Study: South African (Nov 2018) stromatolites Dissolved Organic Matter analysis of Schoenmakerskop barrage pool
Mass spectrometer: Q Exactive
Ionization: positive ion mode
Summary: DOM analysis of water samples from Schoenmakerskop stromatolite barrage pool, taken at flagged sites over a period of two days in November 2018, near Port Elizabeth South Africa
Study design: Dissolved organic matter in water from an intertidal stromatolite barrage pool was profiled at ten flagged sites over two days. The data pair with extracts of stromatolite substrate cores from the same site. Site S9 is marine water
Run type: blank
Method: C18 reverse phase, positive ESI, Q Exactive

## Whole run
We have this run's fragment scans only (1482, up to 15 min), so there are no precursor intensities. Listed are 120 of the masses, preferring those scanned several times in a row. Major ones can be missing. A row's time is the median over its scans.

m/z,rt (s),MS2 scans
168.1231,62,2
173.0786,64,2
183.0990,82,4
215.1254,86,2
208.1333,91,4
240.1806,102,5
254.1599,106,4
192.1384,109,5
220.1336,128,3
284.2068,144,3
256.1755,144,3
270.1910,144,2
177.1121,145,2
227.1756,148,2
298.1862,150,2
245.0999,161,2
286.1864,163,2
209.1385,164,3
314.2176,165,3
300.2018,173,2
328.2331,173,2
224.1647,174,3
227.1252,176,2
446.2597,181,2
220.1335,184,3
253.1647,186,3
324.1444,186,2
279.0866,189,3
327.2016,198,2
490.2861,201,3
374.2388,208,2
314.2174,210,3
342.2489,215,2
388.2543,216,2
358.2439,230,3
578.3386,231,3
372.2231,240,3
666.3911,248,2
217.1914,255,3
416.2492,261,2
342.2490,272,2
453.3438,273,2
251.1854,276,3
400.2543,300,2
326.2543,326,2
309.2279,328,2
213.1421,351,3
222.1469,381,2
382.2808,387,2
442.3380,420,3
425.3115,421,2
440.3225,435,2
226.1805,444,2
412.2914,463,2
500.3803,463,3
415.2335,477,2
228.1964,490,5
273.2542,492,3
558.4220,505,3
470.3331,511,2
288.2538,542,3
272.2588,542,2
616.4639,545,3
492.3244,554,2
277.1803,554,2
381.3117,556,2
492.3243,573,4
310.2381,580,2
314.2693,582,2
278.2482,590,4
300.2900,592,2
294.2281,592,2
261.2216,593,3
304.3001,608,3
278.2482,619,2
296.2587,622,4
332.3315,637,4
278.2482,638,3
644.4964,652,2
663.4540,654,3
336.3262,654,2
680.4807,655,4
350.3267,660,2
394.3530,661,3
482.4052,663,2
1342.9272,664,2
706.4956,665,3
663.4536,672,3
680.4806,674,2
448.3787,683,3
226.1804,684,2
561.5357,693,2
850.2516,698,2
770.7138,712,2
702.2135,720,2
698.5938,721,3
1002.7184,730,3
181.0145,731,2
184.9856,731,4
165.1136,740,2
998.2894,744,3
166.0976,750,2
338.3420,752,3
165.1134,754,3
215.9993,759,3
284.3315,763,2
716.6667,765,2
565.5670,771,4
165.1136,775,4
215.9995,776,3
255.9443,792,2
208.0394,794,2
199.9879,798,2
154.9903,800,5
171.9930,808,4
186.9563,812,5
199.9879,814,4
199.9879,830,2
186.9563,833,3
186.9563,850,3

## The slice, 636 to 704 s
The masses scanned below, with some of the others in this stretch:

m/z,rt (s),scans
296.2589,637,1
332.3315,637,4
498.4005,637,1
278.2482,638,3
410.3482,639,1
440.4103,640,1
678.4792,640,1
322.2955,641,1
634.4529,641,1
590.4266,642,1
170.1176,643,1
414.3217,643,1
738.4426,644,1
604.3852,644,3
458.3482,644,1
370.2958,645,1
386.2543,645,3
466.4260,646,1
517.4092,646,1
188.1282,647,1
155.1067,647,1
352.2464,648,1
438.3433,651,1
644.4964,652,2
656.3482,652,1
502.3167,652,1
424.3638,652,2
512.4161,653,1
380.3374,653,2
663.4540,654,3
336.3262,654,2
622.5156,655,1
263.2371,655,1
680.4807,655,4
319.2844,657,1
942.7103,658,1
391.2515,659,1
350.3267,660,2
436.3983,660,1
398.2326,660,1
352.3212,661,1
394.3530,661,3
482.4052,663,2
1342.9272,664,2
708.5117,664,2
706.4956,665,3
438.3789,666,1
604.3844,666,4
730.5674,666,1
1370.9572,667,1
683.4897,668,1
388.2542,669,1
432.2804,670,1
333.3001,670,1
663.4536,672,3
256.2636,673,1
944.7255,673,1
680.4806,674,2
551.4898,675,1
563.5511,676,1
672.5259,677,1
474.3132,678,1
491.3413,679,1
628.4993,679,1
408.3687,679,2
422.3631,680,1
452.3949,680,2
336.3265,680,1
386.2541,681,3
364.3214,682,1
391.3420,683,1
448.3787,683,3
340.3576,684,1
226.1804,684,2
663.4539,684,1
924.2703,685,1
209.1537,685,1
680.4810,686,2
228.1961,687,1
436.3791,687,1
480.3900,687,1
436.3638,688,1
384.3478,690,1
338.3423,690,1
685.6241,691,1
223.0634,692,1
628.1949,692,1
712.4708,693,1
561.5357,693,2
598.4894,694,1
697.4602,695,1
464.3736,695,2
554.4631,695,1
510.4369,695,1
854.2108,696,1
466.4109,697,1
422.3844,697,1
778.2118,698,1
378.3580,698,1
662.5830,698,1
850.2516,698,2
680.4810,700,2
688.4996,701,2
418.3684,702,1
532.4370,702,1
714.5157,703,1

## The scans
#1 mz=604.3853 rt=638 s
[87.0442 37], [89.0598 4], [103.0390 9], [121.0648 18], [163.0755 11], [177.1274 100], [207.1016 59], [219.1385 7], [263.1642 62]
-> [M+NH4]+ of C34H50O8, probably Cc1cc(CCC(=O)OCCOCCOCCOC(=O)CCc2cc(C)c(O)c(C(C)(C)C)c2)cc(C(C)(C)C)c1O.
Structure candidates for C34H50O8 [M+NH4]+, most likely first: Cc1cc(CCC(=O)OCCOCCOCCOC(=O)CCc2cc(C)c(O)c(C(C)(C)C)c2)cc(C(C)(C)C)c1O (0.84) | something else (0.16)

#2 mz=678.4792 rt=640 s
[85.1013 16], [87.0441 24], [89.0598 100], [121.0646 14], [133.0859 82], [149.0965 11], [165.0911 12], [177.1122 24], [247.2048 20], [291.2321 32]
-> Tentatively CCCCCCCCCc1ccc(OCCOCCOCCOCCOCCOCCOCCOCCOCCOCCO)cc1 or a related isomer (C35H64O11, [M+NH4]+). Likely class: Phenol ethers.
Structure candidates for C35H64O11 [M+NH4]+, most likely first: CCCCCCCCCc1ccc(OCCOCCOCCOCCOCCOCCOCCOCCOCCOCCO)cc1 (0.18) | CCCCCCC(C)(C)c1ccc(OCCOCCOCCOCCOCCOCCOCCOCCOCCOCCO)cc1 (0.14) | CC(C)CC(C)CC(C)c1ccc(OCCOCCOCCOCCOCCOCCOCCOCCOCCOCCO)cc1 (0.06) | something else (0.62)

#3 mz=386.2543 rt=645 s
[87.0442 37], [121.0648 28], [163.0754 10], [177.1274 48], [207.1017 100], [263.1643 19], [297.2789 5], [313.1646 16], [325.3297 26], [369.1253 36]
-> [M+NH4]+ of C20H32O6, probably Cc1cc(CCC(=O)OCCOCCOCCO)cc(C(C)(C)C)c1O.
Structure candidates for C20H32O6 [M+NH4]+, most likely first: Cc1cc(CCC(=O)OCCOCCOCCO)cc(C(C)(C)C)c1O (0.78) | something else (0.22)

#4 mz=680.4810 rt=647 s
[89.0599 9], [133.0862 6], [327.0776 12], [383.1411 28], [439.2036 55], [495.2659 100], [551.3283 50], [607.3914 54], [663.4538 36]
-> [M+NH4]+ of C42H63O4P, probably Tris(2,4-di-tert-butylphenyl)phosphate, CC(C)(C)c1ccc(OP(=O)(Oc2ccc(C(C)(C)C)cc2C(C)(C)C)Oc2ccc(C(C)(C)C)cc2C(C)(C)C)c(C(C)(C)C)c1.
Structure candidates for C42H63O4P [M+NH4]+, most likely first: Tris(2,4-di-tert-butylphenyl)phosphate, CC(C)(C)c1ccc(OP(=O)(Oc2ccc(C(C)(C)C)cc2C(C)(C)C)Oc2ccc(C(C)(C)C)cc2C(C)(C)C)c(C(C)(C)C)c1 (0.84) | something else (0.16)

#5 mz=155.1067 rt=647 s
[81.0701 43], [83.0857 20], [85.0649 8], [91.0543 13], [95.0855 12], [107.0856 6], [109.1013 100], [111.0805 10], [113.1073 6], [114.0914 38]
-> Likely formula C9H14O2 ([M+H]+, ion C9H15O2+).
Structure candidates for C9H14O2 [M+H]+, most likely first: 3-ethyl-2-ethylidenepentanedial, CC=C(C=O)C(CC)CC=O (0.06) | 5,5-dimethyl-3-methylideneoxepan-2-one, C=C1CC(C)(C)CCOC1=O (0.03) | 3-methylidene-4-propan-2-yloxan-2-one, C=C1C(=O)OCCC1C(C)C (0.03) | something else (0.88)

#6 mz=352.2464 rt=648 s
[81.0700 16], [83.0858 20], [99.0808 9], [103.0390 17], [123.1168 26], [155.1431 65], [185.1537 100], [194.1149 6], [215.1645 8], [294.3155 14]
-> By mass alone: 155.1431 C10H19O+, 123.1168 C9H15+, 103.0390 C4H7O3+, 83.0858 C6H11+, 81.0700 C6H9+.

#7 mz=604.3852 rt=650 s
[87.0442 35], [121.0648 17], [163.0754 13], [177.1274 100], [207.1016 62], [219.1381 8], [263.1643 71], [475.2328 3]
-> [M+NH4]+ of C34H50O8, probably Cc1cc(CCC(=O)OCCOCCOCCOC(=O)CCc2cc(C)c(O)c(C(C)(C)C)c2)cc(C(C)(C)C)c1O. Likely class: Benzene and substituted derivatives.
Structure candidates for C34H50O8 [M+NH4]+, most likely first: Cc1cc(CCC(=O)OCCOCCOCCOC(=O)CCc2cc(C)c(O)c(C(C)(C)C)c2)cc(C(C)(C)C)c1O (0.85) | something else (0.15)

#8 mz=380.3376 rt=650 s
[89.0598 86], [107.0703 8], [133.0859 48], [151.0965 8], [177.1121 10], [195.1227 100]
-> Tentatively 3,6,9,12-Tetraoxatetracosan-1-ol, CCCCCCCCCCCCOCCOCCOCCOCCO or a related isomer (C20H42O5, [M+NH4]+).

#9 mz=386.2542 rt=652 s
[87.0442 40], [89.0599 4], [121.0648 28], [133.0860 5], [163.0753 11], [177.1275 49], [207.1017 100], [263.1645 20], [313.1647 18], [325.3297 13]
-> [M+NH4]+ of C20H32O6, probably Cc1cc(CCC(=O)OCCOCCOCCO)cc(C(C)(C)C)c1O.
Structure candidates for C20H32O6 [M+NH4]+, most likely first: Cc1cc(CCC(=O)OCCOCCOCCO)cc(C(C)(C)C)c1O (0.80) | something else (0.20)

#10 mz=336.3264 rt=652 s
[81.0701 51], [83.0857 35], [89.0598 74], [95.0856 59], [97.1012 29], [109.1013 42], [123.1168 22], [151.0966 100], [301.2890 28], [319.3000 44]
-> Ion formula probably C22H42NO+.

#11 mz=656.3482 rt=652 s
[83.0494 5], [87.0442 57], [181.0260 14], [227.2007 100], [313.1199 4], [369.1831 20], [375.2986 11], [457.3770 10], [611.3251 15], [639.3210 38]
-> Tentative formulas, best first: C33H56NO8P2+ 0.36. Losses from the precursor: NH3 to 639.3210, CH3NO to 611.3251. By mass alone: 87.0442 C4H7O2+.

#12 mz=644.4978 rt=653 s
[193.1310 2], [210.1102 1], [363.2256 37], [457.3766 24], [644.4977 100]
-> Likely formula C36H67N3O5 ([M+Na]+, ion C36H67N3NaO5+).

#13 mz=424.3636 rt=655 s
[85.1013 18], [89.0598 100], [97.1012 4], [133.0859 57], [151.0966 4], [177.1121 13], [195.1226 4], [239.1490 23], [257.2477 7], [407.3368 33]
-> Tentatively Laureth-5, CCCCCCCCCCCCOCCOCCOCCOCCOCCO or a related isomer (C22H46O6, [M+NH4]+).

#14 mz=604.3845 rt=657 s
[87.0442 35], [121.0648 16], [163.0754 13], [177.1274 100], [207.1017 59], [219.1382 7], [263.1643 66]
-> [M+NH4]+ of C34H50O8, probably Cc1cc(CCC(=O)OCCOCCOCCOC(=O)CCc2cc(C)c(O)c(C(C)(C)C)c2)cc(C(C)(C)C)c1O. Likely class: Benzene and substituted derivatives.
Structure candidates for C34H50O8 [M+NH4]+, most likely first: Cc1cc(CCC(=O)OCCOCCOCCOC(=O)CCc2cc(C)c(O)c(C(C)(C)C)c2)cc(C(C)(C)C)c1O (0.85) | something else (0.15)

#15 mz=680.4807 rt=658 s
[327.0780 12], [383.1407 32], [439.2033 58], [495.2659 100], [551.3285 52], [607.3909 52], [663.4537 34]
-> [M+NH4]+ of C42H63O4P, probably Tris(2,4-di-tert-butylphenyl)phosphate, CC(C)(C)c1ccc(OP(=O)(Oc2ccc(C(C)(C)C)cc2C(C)(C)C)Oc2ccc(C(C)(C)C)cc2C(C)(C)C)c(C(C)(C)C)c1.
Structure candidates for C42H63O4P [M+NH4]+, most likely first: Tris(2,4-di-tert-butylphenyl)phosphate, CC(C)(C)c1ccc(OP(=O)(Oc2ccc(C(C)(C)C)cc2C(C)(C)C)Oc2ccc(C(C)(C)C)cc2C(C)(C)C)c(C(C)(C)C)c1 (0.84) | something else (0.16)

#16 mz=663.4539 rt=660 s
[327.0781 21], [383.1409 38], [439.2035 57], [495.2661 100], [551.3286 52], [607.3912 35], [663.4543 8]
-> This mass peaks at the same time as that of scan 4, and the two masses fit one molecule, C42H63O4P, as [M+NH4]+ there and [M+H]+ here. Tris(2,4-di-tert-butylphenyl)phosphate, C42H63O4P, [M+H]+, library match (level 2). SMILES CC(C)(C)c1ccc(OP(=O)(Oc2ccc(C(C)(C)C)cc2C(C)(C)C)Oc2ccc(C(C)(C)C)cc2C(C)(C)C)c(C(C)(C)C)c1 Regioisomers cannot be ruled out by MS2.

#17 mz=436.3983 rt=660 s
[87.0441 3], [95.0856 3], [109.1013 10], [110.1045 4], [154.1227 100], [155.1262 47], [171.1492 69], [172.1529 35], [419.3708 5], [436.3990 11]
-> By mass alone: 171.1492 C9H19N2O+, 154.1227 C9H16NO+, 109.1013 C8H13+.

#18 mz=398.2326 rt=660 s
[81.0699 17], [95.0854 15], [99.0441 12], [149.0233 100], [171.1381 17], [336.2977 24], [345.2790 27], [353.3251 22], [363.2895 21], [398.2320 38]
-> Ion formula probably C24H32NO4+.

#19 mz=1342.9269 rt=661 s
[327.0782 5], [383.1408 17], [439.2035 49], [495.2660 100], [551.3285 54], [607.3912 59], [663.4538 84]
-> Ion formula probably C84H130NO8P2+. Another ion of the same compound would help confirm this. Some main peaks are unassigned, so the spectrum may be mixed.

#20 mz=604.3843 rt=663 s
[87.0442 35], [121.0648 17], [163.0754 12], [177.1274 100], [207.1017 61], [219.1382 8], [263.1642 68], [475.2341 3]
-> [M+NH4]+ of C34H50O8, probably Cc1cc(CCC(=O)OCCOCCOCCOC(=O)CCc2cc(C)c(O)c(C(C)(C)C)c2)cc(C(C)(C)C)c1O.
Structure candidates for C34H50O8 [M+NH4]+, most likely first: Cc1cc(CCC(=O)OCCOCCOCCOC(=O)CCc2cc(C)c(O)c(C(C)(C)C)c2)cc(C(C)(C)C)c1O (0.85) | something else (0.15)

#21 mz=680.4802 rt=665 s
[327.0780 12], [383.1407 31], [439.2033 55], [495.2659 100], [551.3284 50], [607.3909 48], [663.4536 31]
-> [M+NH4]+ of C42H63O4P, probably Tris(2,4-di-tert-butylphenyl)phosphate, CC(C)(C)c1ccc(OP(=O)(Oc2ccc(C(C)(C)C)cc2C(C)(C)C)Oc2ccc(C(C)(C)C)cc2C(C)(C)C)c(C(C)(C)C)c1.
Structure candidates for C42H63O4P [M+NH4]+, most likely first: Tris(2,4-di-tert-butylphenyl)phosphate, CC(C)(C)c1ccc(OP(=O)(Oc2ccc(C(C)(C)C)cc2C(C)(C)C)Oc2ccc(C(C)(C)C)cc2C(C)(C)C)c(C(C)(C)C)c1 (0.84) | something else (0.16)

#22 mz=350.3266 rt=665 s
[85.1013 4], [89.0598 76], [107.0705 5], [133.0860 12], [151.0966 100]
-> Tentatively 2-[2-(2-tridecoxyethoxy)ethoxy]ethanol, CCCCCCCCCCCCCOCCOCCOCCO or a related isomer (C19H40O4, [M+NH4]+).

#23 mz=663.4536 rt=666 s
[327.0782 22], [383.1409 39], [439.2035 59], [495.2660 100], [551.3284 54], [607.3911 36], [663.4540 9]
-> [M+H]+ of Tris(2,4-di-tert-butylphenyl)phosphate (C42H63O4P); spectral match. CC(C)(C)c1ccc(OP(=O)(Oc2ccc(C(C)(C)C)cc2C(C)(C)C)Oc2ccc(C(C)(C)C)cc2C(C)(C)C)c(C(C)(C)C)c1

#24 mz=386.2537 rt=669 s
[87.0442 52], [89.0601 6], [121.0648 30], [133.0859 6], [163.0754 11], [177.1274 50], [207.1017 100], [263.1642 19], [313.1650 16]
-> [M+NH4]+ of C20H32O6, probably Cc1cc(CCC(=O)OCCOCCOCCO)cc(C(C)(C)C)c1O. Likely class: Benzene and substituted derivatives.
Structure candidates for C20H32O6 [M+NH4]+, most likely first: Cc1cc(CCC(=O)OCCOCCOCCO)cc(C(C)(C)C)c1O (0.80) | something else (0.20)

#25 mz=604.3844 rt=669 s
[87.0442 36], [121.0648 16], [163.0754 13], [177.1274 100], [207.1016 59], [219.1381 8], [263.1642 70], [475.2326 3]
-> [M+NH4]+ of C34H50O8, probably Cc1cc(CCC(=O)OCCOCCOCCOC(=O)CCc2cc(C)c(O)c(C(C)(C)C)c2)cc(C(C)(C)C)c1O.
Structure candidates for C34H50O8 [M+NH4]+, most likely first: Cc1cc(CCC(=O)OCCOCCOCCOC(=O)CCc2cc(C)c(O)c(C(C)(C)C)c2)cc(C(C)(C)C)c1O (0.85) | something else (0.15)

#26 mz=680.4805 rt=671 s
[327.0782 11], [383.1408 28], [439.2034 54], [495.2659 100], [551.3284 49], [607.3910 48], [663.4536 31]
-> Appears at about the same time as scan 23, and together they fit one molecule, C42H63O4P, as [M+H]+ there and [M+NH4]+ here. [M+NH4]+ of C42H63O4P, probably Tris(2,4-di-tert-butylphenyl)phosphate, CC(C)(C)c1ccc(OP(=O)(Oc2ccc(C(C)(C)C)cc2C(C)(C)C)Oc2ccc(C(C)(C)C)cc2C(C)(C)C)c(C(C)(C)C)c1.
Structure candidates for C42H63O4P [M+NH4]+, most likely first: Tris(2,4-di-tert-butylphenyl)phosphate, CC(C)(C)c1ccc(OP(=O)(Oc2ccc(C(C)(C)C)cc2C(C)(C)C)Oc2ccc(C(C)(C)C)cc2C(C)(C)C)c(C(C)(C)C)c1 (0.84) | something else (0.16)

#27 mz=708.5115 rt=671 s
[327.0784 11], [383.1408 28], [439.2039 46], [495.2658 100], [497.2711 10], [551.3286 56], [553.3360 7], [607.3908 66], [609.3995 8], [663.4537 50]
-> Tentative formulas, best first: C44H71NO4P+ 0.08. Losses from the precursor: C2H7N to 663.4537.

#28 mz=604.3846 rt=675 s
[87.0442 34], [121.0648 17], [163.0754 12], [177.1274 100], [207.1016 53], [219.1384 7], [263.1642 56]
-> [M+NH4]+ of C34H50O8, probably Cc1cc(CCC(=O)OCCOCCOCCOC(=O)CCc2cc(C)c(O)c(C(C)(C)C)c2)cc(C(C)(C)C)c1O. Likely class: Benzene and substituted derivatives.
Structure candidates for C34H50O8 [M+NH4]+, most likely first: Cc1cc(CCC(=O)OCCOCCOCCOC(=O)CCc2cc(C)c(O)c(C(C)(C)C)c2)cc(C(C)(C)C)c1O (0.85) | something else (0.15)

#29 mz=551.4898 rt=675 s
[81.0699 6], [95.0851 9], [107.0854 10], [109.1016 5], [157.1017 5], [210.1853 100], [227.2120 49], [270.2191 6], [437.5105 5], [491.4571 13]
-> Tentative formulas, best first: C32H63N4O3+ 0.24. By mass alone: 157.1017 C12H13+, 109.1016 C8H13+, 107.0854 C8H11+, 95.0851 C7H11+, 81.0699 C6H9+.

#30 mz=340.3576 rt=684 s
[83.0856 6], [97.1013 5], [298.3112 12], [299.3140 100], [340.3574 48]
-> Ion formula probably C22H46NO+.

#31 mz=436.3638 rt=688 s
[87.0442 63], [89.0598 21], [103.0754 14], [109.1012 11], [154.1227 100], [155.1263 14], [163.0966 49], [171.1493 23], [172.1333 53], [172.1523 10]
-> Tentative formulas, best first: C23H50NO6+ 0.57. By mass alone: 172.1333 C9H18NO2+, 163.0966 C7H15O4+, 154.1227 C9H16NO+, 87.0442 C4H7O2+.

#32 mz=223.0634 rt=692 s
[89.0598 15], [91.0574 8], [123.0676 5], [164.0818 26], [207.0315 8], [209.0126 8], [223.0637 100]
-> Likely siloxane background ion. A better scan would help confirm this.

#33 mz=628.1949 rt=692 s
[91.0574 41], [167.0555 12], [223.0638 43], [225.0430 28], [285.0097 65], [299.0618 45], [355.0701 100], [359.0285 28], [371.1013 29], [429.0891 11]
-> Likely siloxane background ion.

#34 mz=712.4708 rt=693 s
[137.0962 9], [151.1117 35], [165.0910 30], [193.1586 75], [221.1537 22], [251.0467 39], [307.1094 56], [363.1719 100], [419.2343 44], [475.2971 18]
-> Tentative formulas, best first: C42H67NO6P+ 0.34. By mass alone: 151.1117 C10H15O+, 137.0962 C9H13O+.

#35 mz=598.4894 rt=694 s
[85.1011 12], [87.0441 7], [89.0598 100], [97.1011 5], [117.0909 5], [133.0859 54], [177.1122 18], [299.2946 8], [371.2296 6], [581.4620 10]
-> Tentatively CCCCCCCCCCCCCCCOCCOCCOCCOCCOCCOCCOCCOCCO or a related isomer (C31H64O9, [M+NH4]+). Likely class: Organooxygen compounds.

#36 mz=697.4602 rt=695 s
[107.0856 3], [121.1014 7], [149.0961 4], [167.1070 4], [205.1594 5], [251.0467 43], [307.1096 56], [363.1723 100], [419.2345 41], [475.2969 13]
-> Tentative formulas, best first: C42H66O6P+ 0.42. By mass alone: 121.1014 C9H13+.

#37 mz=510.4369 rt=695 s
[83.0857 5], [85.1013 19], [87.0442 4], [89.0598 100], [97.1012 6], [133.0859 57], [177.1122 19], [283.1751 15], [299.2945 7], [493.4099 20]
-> Tentatively CCCCCCCCCCCCCCCOCCOCCOCCOCCOCCOCCO or a related isomer (C27H56O7, [M+NH4]+). Likely class: Organooxygen compounds.

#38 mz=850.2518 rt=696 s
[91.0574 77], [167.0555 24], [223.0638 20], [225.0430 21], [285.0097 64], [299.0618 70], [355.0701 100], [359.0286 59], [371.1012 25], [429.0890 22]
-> Likely siloxane background ion.

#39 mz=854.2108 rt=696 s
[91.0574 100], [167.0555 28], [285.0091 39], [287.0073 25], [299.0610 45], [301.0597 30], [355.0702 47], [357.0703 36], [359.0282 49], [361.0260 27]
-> Likely siloxane background ion. A better scan would help confirm this.

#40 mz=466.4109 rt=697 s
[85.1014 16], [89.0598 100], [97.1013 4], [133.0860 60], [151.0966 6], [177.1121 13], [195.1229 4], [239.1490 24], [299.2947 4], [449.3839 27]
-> Tentatively CCCCCCCCCCCCCCCOCCOCCOCCOCCOCCO or a related isomer (C25H52O6, [M+NH4]+).

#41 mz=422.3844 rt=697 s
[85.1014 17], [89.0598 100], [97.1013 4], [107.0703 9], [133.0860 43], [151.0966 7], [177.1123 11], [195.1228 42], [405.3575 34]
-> Tentatively 2-[2-[2-(2-pentadecoxyethoxy)ethoxy]ethoxy]ethanol, CCCCCCCCCCCCCCCOCCOCCOCCOCCO or a related isomer (C23H48O5, [M+NH4]+).

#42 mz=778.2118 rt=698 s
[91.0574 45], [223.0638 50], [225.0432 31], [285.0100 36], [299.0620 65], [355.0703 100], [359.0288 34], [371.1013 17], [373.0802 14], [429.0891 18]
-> Likely siloxane background ion.

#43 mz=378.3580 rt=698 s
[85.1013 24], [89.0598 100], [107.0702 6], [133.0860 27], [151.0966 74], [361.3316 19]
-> Tentatively 2-[2-(2-pentadecoxyethoxy)ethoxy]ethanol, CCCCCCCCCCCCCCCOCCOCCOCCO or a related isomer (C21H44O4, [M+NH4]+).

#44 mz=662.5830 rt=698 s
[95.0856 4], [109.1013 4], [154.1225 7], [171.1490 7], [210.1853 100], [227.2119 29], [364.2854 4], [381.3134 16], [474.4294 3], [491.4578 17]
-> Tentative formulas, best first: C40H76N3O4+ 0.14. By mass alone: 171.1490 C9H19N2O+, 154.1225 C9H16NO+.

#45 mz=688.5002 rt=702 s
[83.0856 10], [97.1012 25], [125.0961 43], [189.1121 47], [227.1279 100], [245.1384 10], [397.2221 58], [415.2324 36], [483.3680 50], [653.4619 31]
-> Ion formula probably C37H70NO10+.

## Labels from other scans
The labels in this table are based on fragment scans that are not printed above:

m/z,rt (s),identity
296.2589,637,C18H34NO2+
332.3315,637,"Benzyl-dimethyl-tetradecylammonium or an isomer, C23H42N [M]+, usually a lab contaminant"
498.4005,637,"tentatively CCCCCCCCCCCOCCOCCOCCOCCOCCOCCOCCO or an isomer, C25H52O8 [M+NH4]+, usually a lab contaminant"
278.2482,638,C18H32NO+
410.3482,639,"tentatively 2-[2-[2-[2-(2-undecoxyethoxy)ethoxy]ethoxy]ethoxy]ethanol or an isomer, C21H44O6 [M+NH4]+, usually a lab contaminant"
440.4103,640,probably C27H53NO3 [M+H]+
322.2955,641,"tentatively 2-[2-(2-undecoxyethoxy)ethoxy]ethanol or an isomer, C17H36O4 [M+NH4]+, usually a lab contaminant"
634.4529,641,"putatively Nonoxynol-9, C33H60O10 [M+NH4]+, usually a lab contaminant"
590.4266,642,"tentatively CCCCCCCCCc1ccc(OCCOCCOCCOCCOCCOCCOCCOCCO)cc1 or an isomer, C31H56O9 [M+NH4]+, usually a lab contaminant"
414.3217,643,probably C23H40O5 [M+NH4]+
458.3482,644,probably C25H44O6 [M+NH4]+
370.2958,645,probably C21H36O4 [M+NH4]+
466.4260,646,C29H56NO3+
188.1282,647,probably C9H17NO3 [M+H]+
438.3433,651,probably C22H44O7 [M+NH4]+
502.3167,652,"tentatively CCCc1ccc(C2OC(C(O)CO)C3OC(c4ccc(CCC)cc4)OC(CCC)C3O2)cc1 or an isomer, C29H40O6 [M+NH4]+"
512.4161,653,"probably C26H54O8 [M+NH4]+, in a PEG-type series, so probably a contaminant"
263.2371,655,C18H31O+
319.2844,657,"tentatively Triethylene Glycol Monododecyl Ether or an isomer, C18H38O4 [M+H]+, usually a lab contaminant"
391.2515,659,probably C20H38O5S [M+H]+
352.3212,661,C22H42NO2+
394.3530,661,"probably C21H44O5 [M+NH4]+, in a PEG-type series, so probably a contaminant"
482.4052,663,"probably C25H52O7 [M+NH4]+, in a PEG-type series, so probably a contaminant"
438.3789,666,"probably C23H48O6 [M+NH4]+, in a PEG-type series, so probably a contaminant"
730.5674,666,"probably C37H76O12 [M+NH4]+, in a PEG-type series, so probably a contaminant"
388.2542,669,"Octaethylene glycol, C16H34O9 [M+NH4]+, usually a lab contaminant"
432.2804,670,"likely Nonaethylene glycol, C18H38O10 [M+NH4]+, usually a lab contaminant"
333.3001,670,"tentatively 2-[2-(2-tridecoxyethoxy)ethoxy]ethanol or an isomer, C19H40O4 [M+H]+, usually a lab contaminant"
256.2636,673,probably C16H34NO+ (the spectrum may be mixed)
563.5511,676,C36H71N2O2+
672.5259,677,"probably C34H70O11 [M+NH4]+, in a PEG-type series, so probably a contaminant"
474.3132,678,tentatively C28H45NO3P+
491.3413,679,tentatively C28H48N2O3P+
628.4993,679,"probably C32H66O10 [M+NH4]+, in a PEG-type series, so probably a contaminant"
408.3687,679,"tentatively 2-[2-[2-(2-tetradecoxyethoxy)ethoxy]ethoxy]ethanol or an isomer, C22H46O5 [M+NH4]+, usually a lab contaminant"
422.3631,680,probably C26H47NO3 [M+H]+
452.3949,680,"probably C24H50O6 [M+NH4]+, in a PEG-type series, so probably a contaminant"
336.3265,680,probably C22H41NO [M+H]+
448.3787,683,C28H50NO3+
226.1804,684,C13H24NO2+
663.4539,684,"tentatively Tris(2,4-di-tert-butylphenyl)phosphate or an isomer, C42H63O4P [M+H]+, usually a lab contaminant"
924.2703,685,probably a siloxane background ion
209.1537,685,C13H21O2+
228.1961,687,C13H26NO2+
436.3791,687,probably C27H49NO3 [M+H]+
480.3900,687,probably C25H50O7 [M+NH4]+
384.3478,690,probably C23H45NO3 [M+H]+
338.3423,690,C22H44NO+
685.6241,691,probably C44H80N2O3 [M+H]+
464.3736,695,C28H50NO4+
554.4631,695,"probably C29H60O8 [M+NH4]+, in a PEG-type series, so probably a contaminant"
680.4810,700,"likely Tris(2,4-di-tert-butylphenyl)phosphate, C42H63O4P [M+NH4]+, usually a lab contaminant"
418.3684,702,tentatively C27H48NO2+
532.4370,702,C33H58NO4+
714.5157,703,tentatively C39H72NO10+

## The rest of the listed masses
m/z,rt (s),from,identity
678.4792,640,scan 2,"tentatively CCCCCCCCCc1ccc(OCCOCCOCCOCCOCCOCCOCCOCCOCCOCCO)cc1 or an isomer, C35H64O11 [M+NH4]+, usually a lab contaminant"
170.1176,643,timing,probably [M+H-H2O]+ of the molecule that gives 188.1282 (C9H17NO3)
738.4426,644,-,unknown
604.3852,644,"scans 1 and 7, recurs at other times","likely Cc1cc(CCC(=O)OCCOCCOCCOC(=O)CCc2cc(C)c(O)c(C(C)(C)C)c2)cc(C(C)(C)C)c1O, C34H50O8 [M+NH4]+, usually a lab contaminant (perhaps background, or a peak's tail)"
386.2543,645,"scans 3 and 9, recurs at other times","likely Cc1cc(CCC(=O)OCCOCCOCCO)cc(C(C)(C)C)c1O, C20H32O6 [M+NH4]+, usually a lab contaminant (perhaps background, or a peak's tail)"
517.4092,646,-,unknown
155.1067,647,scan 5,probably C9H14O2 [M+H]+
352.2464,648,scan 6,unknown
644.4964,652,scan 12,probably C36H67N3O5 [M+Na]+
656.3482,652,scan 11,unknown
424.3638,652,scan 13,"tentatively Laureth-5 or an isomer, C22H46O6 [M+NH4]+, usually a lab contaminant"
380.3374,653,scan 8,"tentatively 3,6,9,12-Tetraoxatetracosan-1-ol or an isomer, C20H42O5 [M+NH4]+, usually a lab contaminant"
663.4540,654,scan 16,"putatively Tris(2,4-di-tert-butylphenyl)phosphate, C42H63O4P [M+H]+, usually a lab contaminant"
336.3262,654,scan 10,tentatively C22H42NO+
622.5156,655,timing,probably [M+H]+ of the molecule that gives 644.4964 (C36H67N3O5)
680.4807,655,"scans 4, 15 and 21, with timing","probably [M+NH4]+ of the molecule that gives 663.4540 (putatively Tris(2,4-di-tert-butylphenyl)phosphate), usually a lab contaminant"
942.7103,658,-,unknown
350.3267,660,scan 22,"tentatively 2-[2-(2-tridecoxyethoxy)ethoxy]ethanol or an isomer, C19H40O4 [M+NH4]+, usually a lab contaminant"
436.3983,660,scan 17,unknown
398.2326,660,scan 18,tentatively C24H32NO4+
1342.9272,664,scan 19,tentatively C84H130NO8P2+ (the spectrum may be mixed)
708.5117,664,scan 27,unknown
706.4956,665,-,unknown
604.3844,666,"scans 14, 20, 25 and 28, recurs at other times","likely Cc1cc(CCC(=O)OCCOCCOCCOC(=O)CCc2cc(C)c(O)c(C(C)(C)C)c2)cc(C(C)(C)C)c1O, C34H50O8 [M+NH4]+, usually a lab contaminant (perhaps background, or a peak's tail)"
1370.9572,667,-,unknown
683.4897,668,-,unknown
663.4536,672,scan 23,"putatively Tris(2,4-di-tert-butylphenyl)phosphate, C42H63O4P [M+H]+, usually a lab contaminant"
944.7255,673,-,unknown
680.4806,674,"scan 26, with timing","probably [M+NH4]+ of the molecule that gives 663.4536 (putatively Tris(2,4-di-tert-butylphenyl)phosphate), usually a lab contaminant"
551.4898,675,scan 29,unknown
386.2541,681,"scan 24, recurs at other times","likely Cc1cc(CCC(=O)OCCOCCOCCO)cc(C(C)(C)C)c1O, C20H32O6 [M+NH4]+, usually a lab contaminant (perhaps background, or a peak's tail)"
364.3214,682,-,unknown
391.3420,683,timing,"probably [M+H]+ of the molecule that gives 408.3687 (C22H46O5), usually a lab contaminant"
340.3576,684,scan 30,tentatively C22H46NO+
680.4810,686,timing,"probably [M+NH4]+ of the molecule that gives 663.4539 (tentatively Tris(2,4-di-tert-butylphenyl)phosphate or an isomer), usually a lab contaminant"
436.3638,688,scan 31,unknown
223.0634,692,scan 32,probably a siloxane background ion
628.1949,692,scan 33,probably a siloxane background ion
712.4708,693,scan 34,unknown
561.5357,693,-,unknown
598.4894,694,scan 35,"tentatively CCCCCCCCCCCCCCCOCCOCCOCCOCCOCCOCCOCCOCCO or an isomer, C31H64O9 [M+NH4]+, usually a lab contaminant"
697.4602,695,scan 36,unknown
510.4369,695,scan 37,"tentatively CCCCCCCCCCCCCCCOCCOCCOCCOCCOCCOCCO or an isomer, C27H56O7 [M+NH4]+, usually a lab contaminant"
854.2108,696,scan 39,probably a siloxane background ion
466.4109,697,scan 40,"tentatively CCCCCCCCCCCCCCCOCCOCCOCCOCCOCCO or an isomer, C25H52O6 [M+NH4]+, usually a lab contaminant"
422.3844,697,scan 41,"tentatively 2-[2-[2-(2-pentadecoxyethoxy)ethoxy]ethoxy]ethanol or an isomer, C23H48O5 [M+NH4]+, usually a lab contaminant"
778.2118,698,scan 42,probably a siloxane background ion
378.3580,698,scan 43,"tentatively 2-[2-(2-pentadecoxyethoxy)ethoxy]ethanol or an isomer, C21H44O4 [M+NH4]+, usually a lab contaminant"
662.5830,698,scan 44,unknown
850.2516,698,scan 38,probably a siloxane background ion
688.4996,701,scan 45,tentatively C37H70NO10+

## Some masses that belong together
- At 647 s, 2 masses probably come from one molecule, C9H17NO3: 188.1282 [M+H]+ and 170.1176 [M+H-H2O]+.
- At 652 s, 2 masses probably come from one molecule, C36H67N3O5: 644.4964 [M+Na]+ and 622.5156 [M+H]+.
- At 654 s, 2 masses probably come from one molecule, putatively Tris(2,4-di-tert-butylphenyl)phosphate (C42H63O4P), usually a lab contaminant: 663.4540 [M+H]+ and 680.4807 [M+NH4]+.
- At 672 s, 2 masses probably come from one molecule, putatively Tris(2,4-di-tert-butylphenyl)phosphate (C42H63O4P), usually a lab contaminant: 663.4536 [M+H]+ and 680.4806 [M+NH4]+.
- At 679 s, 2 masses probably come from one molecule, tentatively 2-[2-[2-(2-tetradecoxyethoxy)ethoxy]ethoxy]ethanol or an isomer (C22H46O5), usually a lab contaminant: 408.3687 [M+NH4]+ and 391.3420 [M+H]+.
- At 684 s, 2 masses probably come from one molecule, tentatively Tris(2,4-di-tert-butylphenyl)phosphate or an isomer (C42H63O4P), usually a lab contaminant: 663.4539 [M+H]+ and 680.4810 [M+NH4]+.